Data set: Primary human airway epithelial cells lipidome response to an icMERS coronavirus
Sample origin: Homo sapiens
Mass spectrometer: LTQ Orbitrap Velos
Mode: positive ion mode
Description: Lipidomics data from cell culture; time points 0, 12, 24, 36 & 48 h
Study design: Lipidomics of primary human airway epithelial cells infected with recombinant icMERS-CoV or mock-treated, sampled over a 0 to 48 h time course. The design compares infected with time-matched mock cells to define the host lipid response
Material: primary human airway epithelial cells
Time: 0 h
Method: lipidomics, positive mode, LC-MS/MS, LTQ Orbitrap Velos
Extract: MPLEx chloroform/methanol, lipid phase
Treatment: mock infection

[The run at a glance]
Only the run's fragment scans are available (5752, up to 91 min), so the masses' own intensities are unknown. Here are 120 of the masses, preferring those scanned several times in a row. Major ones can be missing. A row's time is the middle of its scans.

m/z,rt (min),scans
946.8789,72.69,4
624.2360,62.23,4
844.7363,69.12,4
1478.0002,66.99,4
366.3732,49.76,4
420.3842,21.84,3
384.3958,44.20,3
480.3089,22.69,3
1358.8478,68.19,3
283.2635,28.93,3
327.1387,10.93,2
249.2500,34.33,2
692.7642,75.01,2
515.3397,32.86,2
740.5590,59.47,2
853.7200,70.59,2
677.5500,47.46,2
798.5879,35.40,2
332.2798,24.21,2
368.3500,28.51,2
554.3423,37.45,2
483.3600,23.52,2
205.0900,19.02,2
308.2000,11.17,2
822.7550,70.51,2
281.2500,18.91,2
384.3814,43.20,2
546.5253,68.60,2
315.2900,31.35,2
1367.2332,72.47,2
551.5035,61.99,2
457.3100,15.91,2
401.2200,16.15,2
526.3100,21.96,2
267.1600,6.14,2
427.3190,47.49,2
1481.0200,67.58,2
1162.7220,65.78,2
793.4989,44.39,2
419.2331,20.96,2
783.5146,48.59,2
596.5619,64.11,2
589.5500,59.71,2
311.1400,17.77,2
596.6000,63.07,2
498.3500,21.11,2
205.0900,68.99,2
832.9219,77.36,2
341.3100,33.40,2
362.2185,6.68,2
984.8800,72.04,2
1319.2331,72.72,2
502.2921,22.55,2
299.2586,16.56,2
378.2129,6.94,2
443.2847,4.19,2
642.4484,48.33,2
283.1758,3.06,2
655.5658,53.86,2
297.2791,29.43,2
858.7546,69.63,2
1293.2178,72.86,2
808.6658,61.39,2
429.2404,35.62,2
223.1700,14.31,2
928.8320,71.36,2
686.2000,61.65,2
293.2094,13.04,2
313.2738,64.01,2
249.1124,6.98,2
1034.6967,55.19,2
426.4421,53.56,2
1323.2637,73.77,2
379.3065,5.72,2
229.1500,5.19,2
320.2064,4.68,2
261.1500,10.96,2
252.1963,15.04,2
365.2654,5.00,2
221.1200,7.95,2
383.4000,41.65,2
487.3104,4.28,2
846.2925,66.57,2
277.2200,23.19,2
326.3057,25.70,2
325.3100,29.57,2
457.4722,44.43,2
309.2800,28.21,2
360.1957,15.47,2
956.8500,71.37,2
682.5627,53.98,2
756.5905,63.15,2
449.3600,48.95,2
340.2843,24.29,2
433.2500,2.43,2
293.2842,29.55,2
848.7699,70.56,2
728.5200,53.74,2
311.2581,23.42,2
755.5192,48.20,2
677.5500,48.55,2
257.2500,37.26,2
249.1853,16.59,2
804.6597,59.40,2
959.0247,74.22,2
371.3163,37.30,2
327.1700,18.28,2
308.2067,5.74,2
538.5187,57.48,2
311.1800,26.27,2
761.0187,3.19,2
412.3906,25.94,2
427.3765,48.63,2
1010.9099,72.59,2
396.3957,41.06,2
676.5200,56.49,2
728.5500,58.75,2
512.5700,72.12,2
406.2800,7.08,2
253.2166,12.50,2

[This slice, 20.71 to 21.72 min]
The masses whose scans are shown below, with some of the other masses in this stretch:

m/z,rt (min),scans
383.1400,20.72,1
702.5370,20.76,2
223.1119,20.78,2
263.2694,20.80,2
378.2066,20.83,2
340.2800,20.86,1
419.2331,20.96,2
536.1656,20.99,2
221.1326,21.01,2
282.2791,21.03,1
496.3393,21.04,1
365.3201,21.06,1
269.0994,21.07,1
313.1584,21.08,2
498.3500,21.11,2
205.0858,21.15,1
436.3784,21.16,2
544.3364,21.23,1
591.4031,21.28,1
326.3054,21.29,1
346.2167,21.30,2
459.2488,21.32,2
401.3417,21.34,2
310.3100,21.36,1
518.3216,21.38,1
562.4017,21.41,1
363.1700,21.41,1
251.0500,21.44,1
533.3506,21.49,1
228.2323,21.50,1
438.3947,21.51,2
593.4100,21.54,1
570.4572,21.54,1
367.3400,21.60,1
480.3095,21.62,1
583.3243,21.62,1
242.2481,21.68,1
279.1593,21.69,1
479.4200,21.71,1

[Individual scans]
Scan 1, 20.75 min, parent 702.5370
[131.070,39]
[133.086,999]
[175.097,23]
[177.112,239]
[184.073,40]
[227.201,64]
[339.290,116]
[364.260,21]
Likely formula C35H72O12 ([M+NH4]+, ion C35H76NO12+).
Fragment ions: m/z 339.290 C21H39O3+ | m/z 227.201 C14H27O2+ | m/z 177.112 C8H17O4+ | m/z 133.086 C6H13O3+
Candidates for C35H72O12 [M+NH4]+, with the chance of each: CCCCCCCCCCCCCOCCOCCOCCOCCOCCOCCOCCOCCOCCOCCOCCO 26% | CC(C)CCCCCCCCCCOCCOCCOCCOCCOCCOCCOCCOCCOCCOCCOCCO 11% | not listed 63%

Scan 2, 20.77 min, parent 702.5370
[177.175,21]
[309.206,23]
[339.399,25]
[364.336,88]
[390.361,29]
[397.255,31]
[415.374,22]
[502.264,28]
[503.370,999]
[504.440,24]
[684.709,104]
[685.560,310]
Composition C35H76NO12+; not identified further. A better scan would help confirm this.

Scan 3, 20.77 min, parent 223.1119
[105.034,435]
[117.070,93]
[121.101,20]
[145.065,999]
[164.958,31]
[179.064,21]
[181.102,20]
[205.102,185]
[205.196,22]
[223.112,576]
Likely formula C16H14O ([M+H]+, ion C16H15O+).
Fragment ions: m/z 223.112 precursor | m/z 205.102 C16H13+ (loss of H2O) | m/z 145.065 C10H9O+ (loss of C6H6) | m/z 117.070 C9H9+ (loss of C7H6O) | m/z 105.034 C7H5O+ (loss of C9H10)
Candidates for C16H14O [M+H]+, with the chance of each: Dypnone, CC(=CC(=O)c1ccccc1)c1ccccc1 14% | 2-methyl-1,3-diphenylprop-2-en-1-one, CC(=Cc1ccccc1)C(=O)c1ccccc1 4% | not listed 82%

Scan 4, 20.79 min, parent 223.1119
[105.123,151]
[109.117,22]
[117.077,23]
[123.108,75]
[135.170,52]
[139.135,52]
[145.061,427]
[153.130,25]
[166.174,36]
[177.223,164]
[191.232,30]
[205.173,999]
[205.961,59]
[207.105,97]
Composition C16H15O+; not identified further. A better scan would help confirm this. Much of the strong signal is not assigned to this ion.

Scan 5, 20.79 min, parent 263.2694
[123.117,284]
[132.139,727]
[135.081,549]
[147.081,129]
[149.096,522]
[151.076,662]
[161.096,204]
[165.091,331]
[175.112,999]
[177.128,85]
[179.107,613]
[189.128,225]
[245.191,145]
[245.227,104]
Possibly a dimer of the ion at 132.139. Small ions: 132.139 C7H18NO+. No formula scored well. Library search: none.

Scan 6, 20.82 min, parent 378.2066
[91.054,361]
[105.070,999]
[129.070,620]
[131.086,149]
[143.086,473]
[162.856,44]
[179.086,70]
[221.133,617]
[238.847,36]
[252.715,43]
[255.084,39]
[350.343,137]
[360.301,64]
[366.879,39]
Likely formula C24H24O3 ([M+NH4]+, ion C24H28NO3+).
Fragment ions: m/z 221.133 C17H17+ (loss of C7H11NO3) | m/z 179.086 C14H11+ (loss of C10H17NO3) | m/z 143.086 C11H11+ | m/z 131.086 C10H11+ | m/z 129.070 C10H9+ | m/z 105.070 C8H9+ | m/z 91.054 C7H7+

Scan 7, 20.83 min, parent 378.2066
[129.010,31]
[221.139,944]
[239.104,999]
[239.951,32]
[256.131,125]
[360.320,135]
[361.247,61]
Tentative composition C24H28NO3+. A better scan would help confirm this.

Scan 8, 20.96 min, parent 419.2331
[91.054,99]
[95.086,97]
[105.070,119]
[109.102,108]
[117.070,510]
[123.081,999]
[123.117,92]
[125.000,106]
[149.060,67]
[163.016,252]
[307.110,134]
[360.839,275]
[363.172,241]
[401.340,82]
Precursor loses C4H8 to 363.172. Small ions: 123.117 C9H15+, 117.070 C9H9+, 109.102 C8H13+, 105.070 C8H9+, 95.086 C7H11+, 91.054 C7H7+. No formula scored well. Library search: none.

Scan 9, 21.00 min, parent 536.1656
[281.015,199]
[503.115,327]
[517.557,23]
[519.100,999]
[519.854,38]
Likely siloxane background ion. A better scan would help confirm this.

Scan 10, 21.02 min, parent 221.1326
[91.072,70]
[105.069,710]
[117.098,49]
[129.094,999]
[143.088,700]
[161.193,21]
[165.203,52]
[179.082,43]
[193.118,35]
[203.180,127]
Composition C17H17+; not identified further. A better scan would help confirm this. Much of the strong signal is not assigned to this ion.

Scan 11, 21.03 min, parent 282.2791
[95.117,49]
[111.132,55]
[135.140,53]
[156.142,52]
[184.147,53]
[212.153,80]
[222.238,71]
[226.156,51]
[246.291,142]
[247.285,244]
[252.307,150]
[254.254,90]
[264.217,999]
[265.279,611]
Tentative composition C18H36NO+. Much of the strong signal is not assigned to this ion.

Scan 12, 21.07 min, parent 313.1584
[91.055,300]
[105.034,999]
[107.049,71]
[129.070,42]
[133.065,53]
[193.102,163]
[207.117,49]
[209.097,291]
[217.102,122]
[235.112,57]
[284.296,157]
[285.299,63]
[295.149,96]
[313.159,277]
Likely formula C23H20O ([M+H]+, ion C23H21O+).
Fragment ions: m/z 313.159 precursor | m/z 295.149 C23H19+ (loss of H2O) | m/z 235.112 C17H15O+ (loss of C6H6) | m/z 217.102 C17H13+ (loss of C6H8O) | m/z 209.097 C15H13O+ (loss of C8H8) | m/z 207.117 C16H15+ (loss of C7H6O) | m/z 193.102 C15H13+ (loss of C8H8O) | m/z 133.065 C9H9O+ (loss of C14H12) | m/z 129.070 C10H9+ (loss of C13H12O) | m/z 107.049 C7H7O+ | m/z 105.034 C7H5O+ | m/z 91.055 C7H7+
Candidates for C23H20O [M+H]+, with the chance of each: 1,3,5-triphenylpent-2-en-1-one, O=C(C=C(CCc1ccccc1)c1ccccc1)c1ccccc1 19% | 2-benzyl-1,4-diphenylbut-3-en-1-one, O=C(c1ccccc1)C(C=Cc1ccccc1)Cc1ccccc1 8% | [(2R,3R)-2,3-diphenylcyclobutyl]-phenylmethanone, O=C(c1ccccc1)C1CC(c2ccccc2)C1c1ccccc1 3% | not listed 70%

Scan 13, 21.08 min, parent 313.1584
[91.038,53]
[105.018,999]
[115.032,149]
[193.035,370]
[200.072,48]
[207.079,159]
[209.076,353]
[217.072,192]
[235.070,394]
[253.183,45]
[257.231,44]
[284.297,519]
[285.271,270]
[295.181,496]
Composition C23H21O+; not identified further. A better scan would help confirm this. Much of the strong signal is not assigned to this ion.

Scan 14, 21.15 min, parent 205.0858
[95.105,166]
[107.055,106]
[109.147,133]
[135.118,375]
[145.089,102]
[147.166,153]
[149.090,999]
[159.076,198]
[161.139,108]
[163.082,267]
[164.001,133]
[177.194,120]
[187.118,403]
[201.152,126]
No formula scored well. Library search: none.

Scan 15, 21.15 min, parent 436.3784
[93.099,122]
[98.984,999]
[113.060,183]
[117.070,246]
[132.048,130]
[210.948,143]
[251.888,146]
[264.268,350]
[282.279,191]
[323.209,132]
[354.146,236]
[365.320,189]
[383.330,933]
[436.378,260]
Tentative composition C27H50NO3+.

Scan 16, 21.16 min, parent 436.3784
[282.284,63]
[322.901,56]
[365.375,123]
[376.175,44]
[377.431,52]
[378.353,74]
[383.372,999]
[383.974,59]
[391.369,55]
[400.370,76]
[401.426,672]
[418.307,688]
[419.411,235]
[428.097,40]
Tentative composition C27H50NO3+. A better scan would help confirm this. Much of the strong signal is not assigned to this ion.

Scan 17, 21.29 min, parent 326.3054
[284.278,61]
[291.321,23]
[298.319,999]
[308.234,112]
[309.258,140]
Composition C20H40NO2+; not identified further. A better scan would help confirm this. Much of the strong signal is not assigned to this ion.

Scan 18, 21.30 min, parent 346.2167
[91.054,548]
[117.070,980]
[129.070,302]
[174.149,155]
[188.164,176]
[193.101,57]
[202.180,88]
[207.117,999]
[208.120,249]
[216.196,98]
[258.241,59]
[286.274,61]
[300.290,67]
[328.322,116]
Tentative composition C24H28NO+.
Fragment ions: m/z 207.117 C16H15+ (loss of C8H13NO) | m/z 193.101 C15H13+ (loss of C9H15NO) | m/z 129.070 C10H9+ | m/z 117.070 C9H9+ | m/z 91.054 C7H7+

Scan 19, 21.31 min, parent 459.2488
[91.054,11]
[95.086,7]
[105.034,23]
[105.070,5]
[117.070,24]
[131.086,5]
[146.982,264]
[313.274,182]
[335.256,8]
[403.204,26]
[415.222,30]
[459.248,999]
[M+Na]+ of C21H41O7P; a weak lead is C=COP(=O)(O)OCC(O)COC(=O)CCCCCCCCCCCCCCC or something close to it.
Fragment ions: m/z 459.248 precursor | m/z 415.222 C19H37NaO6P+ (loss of C2H4O) | m/z 313.274 C19H37O3+ (loss of C2H4NaO4P) | m/z 146.982 C2H5NaO4P+ | m/z 117.070 C9H9+ | m/z 105.034 C7H5O+ | m/z 91.054 C7H7+
Candidates for C21H41O7P [M+Na]+, with the chance of each: C=COP(=O)(O)OCC(O)COC(=O)CCCCCCCCCCCCCCC 25% | CCCCCCCCCCCCCCCC(=O)OCC(O)COP1(=O)OCCO1 (in silico) 10% | not listed 65%

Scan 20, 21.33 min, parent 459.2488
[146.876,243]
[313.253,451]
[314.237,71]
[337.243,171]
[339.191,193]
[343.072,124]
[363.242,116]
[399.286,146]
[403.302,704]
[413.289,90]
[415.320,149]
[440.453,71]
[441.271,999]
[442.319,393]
Tentative composition C21H41NaO7P+. A better scan would help confirm this.

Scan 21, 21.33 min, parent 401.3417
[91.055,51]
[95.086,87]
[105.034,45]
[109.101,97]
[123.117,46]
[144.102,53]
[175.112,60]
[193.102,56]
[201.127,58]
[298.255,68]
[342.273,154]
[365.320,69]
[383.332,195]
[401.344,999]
Composition C27H45O2+; not identified further.
Fragment ions: m/z 401.344 precursor | m/z 383.332 C27H43O+ (loss of H2O) | m/z 365.320 C27H41+ (loss of 2 H2O) | m/z 201.127 C14H17O+ | m/z 175.112 C12H15O+ | m/z 123.117 C9H15+ | m/z 109.101 C8H13+ | m/z 105.034 C7H5O+ | m/z 95.086 C7H11+ | m/z 91.055 C7H7+
Candidates for C27H44O2 [M+H]+, with the chance of each: alfacalcidol, C=C1C(=CC=C2CCCC3(C)C2CCC3C(C)CCCC(C)C)CC(O)CC1O 41% | 7-Oxocholesterol, CC(C)CCCC(C)C1CCC2C3C(=O)C=C4CC(O)CCC4(C)C3CCC12C 9% | cholesta-5,7-dien-3beta,4beta-diol, CC(C)CCCC(C)C1CCC2C3=CC=C4C(O)C(O)CCC4(C)C3CCC21C 5% | not listed 45%

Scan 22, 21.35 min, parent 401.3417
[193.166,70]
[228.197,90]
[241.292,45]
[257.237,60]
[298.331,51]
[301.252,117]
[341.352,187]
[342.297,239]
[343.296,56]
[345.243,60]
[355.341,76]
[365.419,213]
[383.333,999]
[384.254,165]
Precursor loses H2O to 383.333. Ranked ion formulas (unconfirmed): C27H45O2+, score 0.71. Under C27H45O2+: fragments: 383.333 C27H43O+, 301.252 C21H33O+. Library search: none.

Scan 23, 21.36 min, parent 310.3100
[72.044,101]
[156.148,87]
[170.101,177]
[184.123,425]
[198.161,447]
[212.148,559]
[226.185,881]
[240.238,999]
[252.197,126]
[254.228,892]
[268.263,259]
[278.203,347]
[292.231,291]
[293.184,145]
Precursor loses C3H6 to 268.263. Small ions: 72.044 C3H6NO+. No formula scored well. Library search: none.

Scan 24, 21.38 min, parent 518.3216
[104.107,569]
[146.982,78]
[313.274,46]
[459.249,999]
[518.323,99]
Probably LPC 16:0, C24H50NO7P, as [M+Na]+.
Fragment ions: m/z 518.323 precursor | m/z 459.249 C21H41NaO7P+ (loss of C3H9N) | m/z 313.274 C19H37O3+ | m/z 146.982 C2H5NaO4P+ | m/z 104.107 C5H14NO+

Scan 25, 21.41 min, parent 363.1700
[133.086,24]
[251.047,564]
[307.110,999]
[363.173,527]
Likely formula C20H27O4P ([M+H]+, ion C20H28O4P+). Likely class: Organic phosphoric acids and derivatives.
Fragment ions: m/z 363.173 precursor | m/z 307.110 C16H20O4P+ (loss of C4H8) | m/z 251.047 C12H12O4P+ (loss of C8H16)
Candidates for C20H27O4P [M+H]+, with the chance of each: bis(4-tert-butylphenyl) hydrogen phosphate, CC(C)(C)c1ccc(OP(=O)(O)Oc2ccc(C(C)(C)C)cc2)cc1 28% | bis(2-tert-butylphenyl) hydrogen phosphate, CC(C)(C)c1ccccc1OP(=O)(O)Oc1ccccc1C(C)(C)C 8% | not listed 64%

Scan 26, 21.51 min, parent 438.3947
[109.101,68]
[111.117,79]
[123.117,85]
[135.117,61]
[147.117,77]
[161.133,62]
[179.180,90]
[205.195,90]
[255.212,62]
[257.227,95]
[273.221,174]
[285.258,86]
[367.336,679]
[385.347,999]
Likely formula C27H48O3 ([M+NH4]+, ion C27H52NO3+). Likely class: Steroids and steroid derivatives.
Fragment ions: m/z 385.347 C27H45O+ (loss of 2 H2O + NH3) | m/z 367.336 C27H43+ | m/z 205.195 C15H25+ | m/z 179.180 C13H23+ | m/z 161.133 C12H17+ | m/z 147.117 C11H15+ | m/z 135.117 C10H15+ | m/z 123.117 C9H15+ | m/z 111.117 C8H15+ | m/z 109.101 C8H13+
Candidates for C27H48O3 [M+NH4]+, with the chance of each: Cholestane-3,5,6-triol, CC(C)CCCC(C)C1CCC2C3CC(O)C4(O)CC(O)CCC4(C)C3CCC12C 7% | 5beta-Cholestane-3beta,7alpha,25-triol, CC(CCCC(C)(C)O)C1CCC2C3C(O)CC4CC(O)CCC4(C)C3CCC12C 4% | 5beta-cholestane-3alpha,7alpha,12alpha-triol, CC(C)CCCC(C)C1CCC2C3C(O)CC4CC(O)CCC4(C)C3CC(O)C12C 4% | not listed 85%

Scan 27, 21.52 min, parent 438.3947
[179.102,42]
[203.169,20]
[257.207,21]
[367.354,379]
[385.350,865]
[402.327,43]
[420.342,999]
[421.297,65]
Tentative composition C27H52NO3+. A better scan would help confirm this.

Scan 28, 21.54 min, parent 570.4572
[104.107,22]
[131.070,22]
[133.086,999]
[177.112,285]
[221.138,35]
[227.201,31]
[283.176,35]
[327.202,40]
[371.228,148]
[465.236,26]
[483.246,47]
Likely formula C29H60O9 ([M+NH4]+, ion C29H64NO9+). Likely class: Organooxygen compounds.
Fragment ions: m/z 371.228 C16H35O9+ (loss of C13H29N) | m/z 327.202 C14H31O8+ | m/z 177.112 C8H17O4+ | m/z 133.086 C6H13O3+
Candidates for C29H60O9 [M+NH4]+, with the chance of each: CCCCCCCCCCCCCOCCOCCOCCOCCOCCOCCOCCOCCO 43% | CCCCCCCCCCCC(C)OCCOCCOCCOCCOCCOCCOCCOCCO 15% | CC(C)CCCCCCCCCCOCCOCCOCCOCCOCCOCCOCCOCCO 5% | not listed 37%

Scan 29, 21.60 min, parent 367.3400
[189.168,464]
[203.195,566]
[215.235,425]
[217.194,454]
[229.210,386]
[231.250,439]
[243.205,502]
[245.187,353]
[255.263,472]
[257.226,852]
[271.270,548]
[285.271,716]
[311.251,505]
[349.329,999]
Precursor loses H2O to 349.329. No formula scored well. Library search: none.

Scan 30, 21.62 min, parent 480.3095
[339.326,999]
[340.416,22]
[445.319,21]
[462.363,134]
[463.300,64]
Tentative composition C23H47NO7P+. Likely class: Glycerophospholipids. A better scan would help confirm this.
Fragment ions: m/z 339.326 C22H43O2+ (loss of CH4NO5P)

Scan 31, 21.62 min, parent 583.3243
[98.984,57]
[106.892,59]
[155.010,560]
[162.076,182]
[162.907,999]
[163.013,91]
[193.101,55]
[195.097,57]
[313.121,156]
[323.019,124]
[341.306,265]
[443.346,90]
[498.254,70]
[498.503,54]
Tentative composition C27H52O11P+. A better scan would help confirm this. Much of the strong signal is not assigned to this ion.

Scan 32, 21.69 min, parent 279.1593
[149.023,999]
Likely formula C16H22O4 ([M+H]+, ion C16H23O4+). Likely class: Benzene and substituted derivatives.
Fragment ions: m/z 149.023 C8H5O3+ (loss of C8H18O)

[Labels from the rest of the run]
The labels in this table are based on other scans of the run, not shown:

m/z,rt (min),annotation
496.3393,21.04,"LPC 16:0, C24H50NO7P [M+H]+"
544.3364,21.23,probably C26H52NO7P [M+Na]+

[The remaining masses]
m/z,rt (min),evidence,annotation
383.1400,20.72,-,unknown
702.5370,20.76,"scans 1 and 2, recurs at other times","probably C35H72O12 [M+NH4]+ (perhaps background, or a peak's tail)"
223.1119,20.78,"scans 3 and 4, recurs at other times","probably C16H14O [M+H]+ (perhaps background, or a peak's tail)"
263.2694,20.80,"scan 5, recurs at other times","unknown (perhaps background, or a peak's tail)"
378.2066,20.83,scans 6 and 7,probably C24H24O3 [M+NH4]+
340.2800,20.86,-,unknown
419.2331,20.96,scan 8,unknown
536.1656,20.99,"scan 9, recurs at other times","probably a siloxane background ion (perhaps background, or a peak's tail)"
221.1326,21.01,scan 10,probably C17H17+ (the spectrum may be mixed)
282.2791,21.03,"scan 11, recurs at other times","tentatively C18H36NO+ (the spectrum may be mixed) (perhaps background, or a peak's tail)"
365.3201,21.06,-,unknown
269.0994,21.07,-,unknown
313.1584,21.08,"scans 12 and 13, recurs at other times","probably C23H20O [M+H]+ (perhaps background, or a peak's tail)"
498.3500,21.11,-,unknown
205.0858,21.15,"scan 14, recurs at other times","unknown (perhaps background, or a peak's tail)"
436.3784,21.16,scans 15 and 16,tentatively C27H50NO3+
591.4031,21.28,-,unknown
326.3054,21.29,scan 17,probably C20H40NO2+ (the spectrum may be mixed)
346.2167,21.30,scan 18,tentatively C24H28NO+
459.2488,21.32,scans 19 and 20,"tentatively C=COP(=O)(O)OCC(O)COC(=O)CCCCCCCCCCCCCCC or an isomer, C21H41O7P [M+Na]+"
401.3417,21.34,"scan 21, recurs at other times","C27H45O2+ (perhaps background, or a peak's tail)"
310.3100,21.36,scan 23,unknown
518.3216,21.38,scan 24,"likely LPC 16:0, C24H50NO7P [M+Na]+"
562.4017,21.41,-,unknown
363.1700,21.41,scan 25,probably C20H27O4P [M+H]+
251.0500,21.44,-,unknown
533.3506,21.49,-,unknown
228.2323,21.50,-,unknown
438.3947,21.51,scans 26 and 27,probably C27H48O3 [M+NH4]+
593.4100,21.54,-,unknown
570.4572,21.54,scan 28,probably C29H60O9 [M+NH4]+
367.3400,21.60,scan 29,unknown
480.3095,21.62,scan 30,tentatively C23H47NO7P+
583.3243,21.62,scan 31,tentatively C27H52O11P+ (the spectrum may be mixed)
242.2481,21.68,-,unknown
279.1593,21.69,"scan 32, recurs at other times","probably C16H22O4 [M+H]+ (perhaps background, or a peak's tail)"
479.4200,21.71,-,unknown